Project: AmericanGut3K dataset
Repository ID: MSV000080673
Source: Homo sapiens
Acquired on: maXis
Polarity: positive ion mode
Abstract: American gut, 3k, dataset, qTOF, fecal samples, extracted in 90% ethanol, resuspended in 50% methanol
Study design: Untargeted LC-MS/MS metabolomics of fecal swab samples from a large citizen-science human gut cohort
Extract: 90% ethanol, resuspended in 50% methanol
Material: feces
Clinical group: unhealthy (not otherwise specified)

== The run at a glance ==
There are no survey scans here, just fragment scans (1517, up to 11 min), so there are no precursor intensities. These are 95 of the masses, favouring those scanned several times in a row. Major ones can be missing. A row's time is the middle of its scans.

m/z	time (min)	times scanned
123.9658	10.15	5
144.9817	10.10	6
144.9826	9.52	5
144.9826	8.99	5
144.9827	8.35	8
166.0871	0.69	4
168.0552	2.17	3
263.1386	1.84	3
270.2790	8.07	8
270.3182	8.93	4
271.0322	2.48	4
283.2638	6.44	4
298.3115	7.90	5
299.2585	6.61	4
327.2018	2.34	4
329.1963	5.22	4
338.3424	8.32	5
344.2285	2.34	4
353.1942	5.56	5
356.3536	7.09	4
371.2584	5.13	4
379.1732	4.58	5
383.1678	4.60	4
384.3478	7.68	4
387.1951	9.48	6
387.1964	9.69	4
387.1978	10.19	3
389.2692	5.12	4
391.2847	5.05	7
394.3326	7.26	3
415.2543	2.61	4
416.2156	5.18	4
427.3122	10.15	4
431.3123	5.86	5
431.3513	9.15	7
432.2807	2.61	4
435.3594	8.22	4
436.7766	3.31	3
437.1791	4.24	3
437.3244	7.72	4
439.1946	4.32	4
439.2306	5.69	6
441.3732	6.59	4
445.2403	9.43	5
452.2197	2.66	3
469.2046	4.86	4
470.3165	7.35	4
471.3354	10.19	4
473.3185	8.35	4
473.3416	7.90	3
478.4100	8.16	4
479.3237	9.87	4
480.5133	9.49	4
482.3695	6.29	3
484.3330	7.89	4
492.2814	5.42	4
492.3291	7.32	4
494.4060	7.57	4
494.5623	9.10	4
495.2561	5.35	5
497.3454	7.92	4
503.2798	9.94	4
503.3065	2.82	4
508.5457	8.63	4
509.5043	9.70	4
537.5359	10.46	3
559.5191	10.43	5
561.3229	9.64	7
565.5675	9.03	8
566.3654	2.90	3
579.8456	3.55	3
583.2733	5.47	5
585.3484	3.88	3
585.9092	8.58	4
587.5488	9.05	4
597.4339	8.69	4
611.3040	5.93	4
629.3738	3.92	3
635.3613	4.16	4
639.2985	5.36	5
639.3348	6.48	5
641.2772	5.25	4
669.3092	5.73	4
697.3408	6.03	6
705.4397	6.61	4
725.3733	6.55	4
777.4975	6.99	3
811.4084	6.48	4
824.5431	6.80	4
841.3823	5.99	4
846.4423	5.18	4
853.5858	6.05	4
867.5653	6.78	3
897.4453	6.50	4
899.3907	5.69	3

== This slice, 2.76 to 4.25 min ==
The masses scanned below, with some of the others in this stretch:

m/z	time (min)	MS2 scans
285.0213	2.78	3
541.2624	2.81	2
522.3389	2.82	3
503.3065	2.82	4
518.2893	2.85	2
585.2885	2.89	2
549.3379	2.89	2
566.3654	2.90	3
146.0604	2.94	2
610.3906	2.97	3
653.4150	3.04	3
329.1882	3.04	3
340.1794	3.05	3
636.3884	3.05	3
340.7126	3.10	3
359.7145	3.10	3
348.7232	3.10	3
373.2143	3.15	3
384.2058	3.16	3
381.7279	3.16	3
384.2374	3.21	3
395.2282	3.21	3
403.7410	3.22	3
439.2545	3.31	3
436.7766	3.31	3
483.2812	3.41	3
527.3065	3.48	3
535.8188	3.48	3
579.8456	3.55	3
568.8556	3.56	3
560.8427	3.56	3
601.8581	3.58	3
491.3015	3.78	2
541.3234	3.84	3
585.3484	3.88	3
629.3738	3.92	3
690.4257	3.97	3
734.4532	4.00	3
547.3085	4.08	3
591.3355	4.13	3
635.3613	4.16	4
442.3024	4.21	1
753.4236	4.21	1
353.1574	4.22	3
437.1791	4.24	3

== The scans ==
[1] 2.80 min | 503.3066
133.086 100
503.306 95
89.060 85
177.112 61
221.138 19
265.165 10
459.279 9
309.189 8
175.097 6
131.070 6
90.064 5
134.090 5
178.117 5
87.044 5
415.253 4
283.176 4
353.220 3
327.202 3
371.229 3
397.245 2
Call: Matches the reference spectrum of undecaethylene glycol. Formula C22H46O12, ion [M+H]+, structure OCCOCCOCCOCCOCCOCCOCCOCCOCCOCCOCCO. Compound class: Organooxygen compounds.
Annotated peaks:
m/z 87.044 C4H7O2+
m/z 89.060 C4H9O2+
m/z 131.070 C6H11O3+
m/z 175.097 C8H15O4+
m/z 177.112 C8H17O4+
m/z 221.138 C10H21O5+
m/z 265.165 C12H25O6+
m/z 283.176 C12H27O7+
m/z 327.202 C14H31O8+
m/z 503.306 C22H47O12+ precursor

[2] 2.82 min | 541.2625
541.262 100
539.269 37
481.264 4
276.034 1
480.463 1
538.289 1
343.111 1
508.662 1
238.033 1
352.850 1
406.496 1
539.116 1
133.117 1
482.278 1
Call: Comes out with scan 1, and together they fit one molecule, C22H46O12, as [M+H]+ there and [M+K]+ here. The ion is then C22H46KO12+.

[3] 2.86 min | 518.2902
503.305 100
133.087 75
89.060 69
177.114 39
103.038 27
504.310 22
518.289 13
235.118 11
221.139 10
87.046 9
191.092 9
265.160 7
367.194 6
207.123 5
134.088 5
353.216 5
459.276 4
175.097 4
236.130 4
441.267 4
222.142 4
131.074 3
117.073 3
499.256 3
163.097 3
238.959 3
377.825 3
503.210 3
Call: Small ions: 89.060 C4H9O2+. Commonly read as 89.060 (polyethylene glycol unit), though other structures fit. Formula: undetermined. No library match.

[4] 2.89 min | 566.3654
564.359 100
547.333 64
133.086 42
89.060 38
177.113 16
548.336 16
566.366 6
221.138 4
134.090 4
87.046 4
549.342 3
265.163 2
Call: Small ions: 89.060 C4H9O2+. Commonly read as 89.060 (polyethylene glycol unit), though other structures fit. Formula: undetermined. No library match.

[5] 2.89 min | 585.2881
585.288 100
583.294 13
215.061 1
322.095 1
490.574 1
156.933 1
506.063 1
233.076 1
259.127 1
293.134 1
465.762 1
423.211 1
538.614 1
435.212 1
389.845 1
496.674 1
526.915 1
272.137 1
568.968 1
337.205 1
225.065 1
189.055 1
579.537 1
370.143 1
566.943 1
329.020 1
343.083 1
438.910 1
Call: Best ion formula, uncertain: C24H50KO13+. A better scan would help confirm this.

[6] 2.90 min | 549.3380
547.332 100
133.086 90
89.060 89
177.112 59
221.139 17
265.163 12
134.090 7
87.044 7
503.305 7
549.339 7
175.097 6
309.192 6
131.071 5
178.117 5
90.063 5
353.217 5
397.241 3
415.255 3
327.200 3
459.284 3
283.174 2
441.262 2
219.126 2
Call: Small ions: 89.060 C4H9O2+, 87.044 C4H7O2+. Commonly read as 89.060 (polyethylene glycol unit), though other structures fit. Formula: undetermined. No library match.

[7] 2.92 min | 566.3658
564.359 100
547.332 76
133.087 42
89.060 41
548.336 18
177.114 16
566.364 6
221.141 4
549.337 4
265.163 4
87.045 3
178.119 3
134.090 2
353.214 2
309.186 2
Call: Small ions: 89.060 C4H9O2+. Commonly read as 89.060 (polyethylene glycol unit), though other structures fit. Formula: undetermined. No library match.

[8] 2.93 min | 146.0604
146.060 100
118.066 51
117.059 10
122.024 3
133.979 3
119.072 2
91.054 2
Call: Best ion formula, uncertain: C9H8NO+. A better scan would help confirm this.

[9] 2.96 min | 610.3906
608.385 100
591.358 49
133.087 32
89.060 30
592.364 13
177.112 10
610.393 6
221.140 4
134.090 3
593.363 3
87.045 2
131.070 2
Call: Small ions: 89.060 C4H9O2+. Commonly read as 89.060 (polyethylene glycol unit), though other structures fit. Formula: undetermined. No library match.

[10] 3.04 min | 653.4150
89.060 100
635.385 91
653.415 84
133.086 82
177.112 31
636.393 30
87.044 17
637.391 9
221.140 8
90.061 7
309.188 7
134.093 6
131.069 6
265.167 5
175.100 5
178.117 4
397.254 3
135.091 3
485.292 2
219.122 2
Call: Small ions: 89.060 C4H9O2+, 87.044 C4H7O2+. Commonly read as 89.060 (polyethylene glycol unit), though other structures fit. Formula: undetermined. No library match.

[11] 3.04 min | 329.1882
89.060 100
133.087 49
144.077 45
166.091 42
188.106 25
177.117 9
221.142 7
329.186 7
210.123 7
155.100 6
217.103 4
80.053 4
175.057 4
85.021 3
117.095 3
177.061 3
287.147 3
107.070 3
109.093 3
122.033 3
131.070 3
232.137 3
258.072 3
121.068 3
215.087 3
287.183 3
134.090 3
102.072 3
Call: Best ion formula, uncertain: C19H25N2O3+. A better scan would help confirm this.

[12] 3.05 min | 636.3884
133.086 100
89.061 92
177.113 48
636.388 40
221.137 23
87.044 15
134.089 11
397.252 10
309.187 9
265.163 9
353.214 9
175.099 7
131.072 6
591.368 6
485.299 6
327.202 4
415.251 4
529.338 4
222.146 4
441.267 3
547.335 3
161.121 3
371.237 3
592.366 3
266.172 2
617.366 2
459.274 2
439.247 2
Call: Small ions: 87.044 C4H7O2+. Formula: undetermined. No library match.

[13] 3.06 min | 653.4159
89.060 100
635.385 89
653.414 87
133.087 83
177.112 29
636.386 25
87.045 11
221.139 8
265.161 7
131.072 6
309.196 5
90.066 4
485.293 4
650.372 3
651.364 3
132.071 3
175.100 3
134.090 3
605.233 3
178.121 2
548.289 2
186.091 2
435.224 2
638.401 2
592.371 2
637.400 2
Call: Small ions: 89.060 C4H9O2+, 87.045 C4H7O2+. Commonly read as 89.060 (polyethylene glycol unit), though other structures fit. Formula: undetermined. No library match.

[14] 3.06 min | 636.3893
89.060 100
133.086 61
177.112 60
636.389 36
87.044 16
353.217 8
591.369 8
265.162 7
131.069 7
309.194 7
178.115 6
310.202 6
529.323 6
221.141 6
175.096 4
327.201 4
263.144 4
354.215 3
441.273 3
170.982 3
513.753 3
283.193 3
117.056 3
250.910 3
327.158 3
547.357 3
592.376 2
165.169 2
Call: Small ions: 89.060 C4H9O2+, 87.044 C4H7O2+. Commonly read as 89.060 (polyethylene glycol unit), though other structures fit. Formula: undetermined. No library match.

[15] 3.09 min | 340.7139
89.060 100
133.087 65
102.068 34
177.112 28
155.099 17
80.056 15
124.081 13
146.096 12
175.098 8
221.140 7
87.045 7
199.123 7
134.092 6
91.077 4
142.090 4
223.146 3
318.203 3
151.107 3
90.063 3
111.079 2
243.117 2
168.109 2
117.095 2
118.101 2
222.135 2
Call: Small ions: 89.060 C4H9O2+. Commonly read as 89.060 (polyethylene glycol unit), though other structures fit. Formula: undetermined. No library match.

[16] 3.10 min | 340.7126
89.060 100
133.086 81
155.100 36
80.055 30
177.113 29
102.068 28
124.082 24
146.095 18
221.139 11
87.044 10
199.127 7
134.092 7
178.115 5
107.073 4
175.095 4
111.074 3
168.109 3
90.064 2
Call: Small ions: 89.060 C4H9O2+, 87.044 C4H7O2+. Commonly read as 89.060 (polyethylene glycol unit), though other structures fit. Formula: undetermined. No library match.

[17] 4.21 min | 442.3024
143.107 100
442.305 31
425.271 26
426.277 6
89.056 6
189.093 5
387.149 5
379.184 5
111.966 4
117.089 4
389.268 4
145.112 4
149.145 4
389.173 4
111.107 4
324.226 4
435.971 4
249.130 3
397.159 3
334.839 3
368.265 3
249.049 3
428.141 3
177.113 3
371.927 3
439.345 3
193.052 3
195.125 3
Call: Tentatively CCCCCC(=O)OCCOCCOCCOCCOCCOCCOCCO (C20H40O9, [M+NH4]+). A better scan would help confirm this. (p = 0.65).
Annotated peaks:
m/z 143.107 C8H15O2+
m/z 425.271 C20H41O9+
m/z 442.305 C20H44NO9+ precursor
Chance of each structure for C20H40O9 [M+NH4]+:
0.65 CCCCCC(=O)OCCOCCOCCOCCOCCOCCOCCO
0.35 not listed

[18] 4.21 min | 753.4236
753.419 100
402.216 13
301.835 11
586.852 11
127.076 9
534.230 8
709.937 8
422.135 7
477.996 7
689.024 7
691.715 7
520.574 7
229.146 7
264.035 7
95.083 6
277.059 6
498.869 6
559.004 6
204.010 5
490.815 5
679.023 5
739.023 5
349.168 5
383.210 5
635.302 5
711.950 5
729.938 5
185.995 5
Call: Best ion formula, uncertain: C34H66NaO16+. This ion alone may not settle the call.

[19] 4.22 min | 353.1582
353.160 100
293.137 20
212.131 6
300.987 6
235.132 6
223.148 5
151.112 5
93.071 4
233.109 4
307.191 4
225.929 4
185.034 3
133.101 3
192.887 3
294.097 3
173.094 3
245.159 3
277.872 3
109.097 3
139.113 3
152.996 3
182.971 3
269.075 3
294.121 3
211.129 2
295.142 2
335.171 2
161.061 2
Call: Losses from the precursor: C2H4O2 to 293.137, C6H12O6 to 173.094. Small ions: 151.112 C10H15O+. Formula: undetermined. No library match.

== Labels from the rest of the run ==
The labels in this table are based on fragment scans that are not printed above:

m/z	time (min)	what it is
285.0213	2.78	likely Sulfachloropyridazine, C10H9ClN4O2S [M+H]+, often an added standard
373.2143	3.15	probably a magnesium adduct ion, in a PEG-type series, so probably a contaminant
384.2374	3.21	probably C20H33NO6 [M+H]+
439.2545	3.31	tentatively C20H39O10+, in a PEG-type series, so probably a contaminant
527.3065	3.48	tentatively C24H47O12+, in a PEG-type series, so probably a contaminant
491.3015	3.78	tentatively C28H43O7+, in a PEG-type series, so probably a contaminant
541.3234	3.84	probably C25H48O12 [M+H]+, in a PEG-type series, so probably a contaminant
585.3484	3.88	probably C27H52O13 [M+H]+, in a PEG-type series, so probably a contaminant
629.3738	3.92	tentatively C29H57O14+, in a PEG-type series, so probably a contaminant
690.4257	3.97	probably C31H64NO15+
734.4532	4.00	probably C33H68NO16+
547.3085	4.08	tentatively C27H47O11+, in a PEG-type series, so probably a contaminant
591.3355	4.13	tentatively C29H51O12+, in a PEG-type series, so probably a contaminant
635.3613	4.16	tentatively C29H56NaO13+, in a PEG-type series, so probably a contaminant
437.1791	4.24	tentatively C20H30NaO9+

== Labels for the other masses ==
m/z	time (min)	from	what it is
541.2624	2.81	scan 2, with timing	probably [M+K]+ of the molecule that gives 503.3065 (putatively undecaethylene glycol), usually a lab contaminant
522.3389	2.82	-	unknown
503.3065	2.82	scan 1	putatively undecaethylene glycol, C22H46O12 [M+H]+, usually a lab contaminant
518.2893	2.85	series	likely an ethoxylated polymer, in a series with steps of C2H4O
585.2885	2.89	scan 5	tentatively C24H50KO13+
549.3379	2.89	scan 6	unknown
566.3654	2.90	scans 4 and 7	unknown
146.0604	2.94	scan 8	tentatively C9H8NO+
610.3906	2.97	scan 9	unknown
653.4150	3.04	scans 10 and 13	unknown
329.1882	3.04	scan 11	tentatively C19H25N2O3+
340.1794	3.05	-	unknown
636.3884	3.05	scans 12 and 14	unknown
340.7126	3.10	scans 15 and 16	unknown
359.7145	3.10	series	likely an ethoxylated polymer, in a series with steps of C2H4O
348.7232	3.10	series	likely an ethoxylated polymer, in a series with steps of C2H4O
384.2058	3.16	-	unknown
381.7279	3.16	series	likely an ethoxylated polymer, in a series with steps of C2H4O
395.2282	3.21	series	likely an ethoxylated polymer, in a series with steps of C2H4O
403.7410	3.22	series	likely an ethoxylated polymer, in a series with steps of C2H4O
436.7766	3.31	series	likely an ethoxylated polymer, in a series with steps of C2H4O
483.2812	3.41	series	likely an ethoxylated polymer, in a series with steps of C2H4O
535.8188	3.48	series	likely an ethoxylated polymer, in a series with steps of C2H4O
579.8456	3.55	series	likely an ethoxylated polymer, in a series with steps of C2H4O
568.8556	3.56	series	likely an ethoxylated polymer, in a series with steps of C2H4O
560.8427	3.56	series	likely an ethoxylated polymer, in a series with steps of C2H4O
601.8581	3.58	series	likely an ethoxylated polymer, in a series with steps of C2H4O
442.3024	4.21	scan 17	tentatively CCCCCC(=O)OCCOCCOCCOCCOCCOCCOCCO, C20H40O9 [M+NH4]+, usually a lab contaminant
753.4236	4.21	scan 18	tentatively C34H66NaO16+
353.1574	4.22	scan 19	unknown

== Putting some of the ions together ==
- At 2.82 min, 2 masses probably come from one molecule, putatively undecaethylene glycol (C22H46O12), usually a lab contaminant: 503.3065 [M+H]+ and 541.2624 [M+K]+.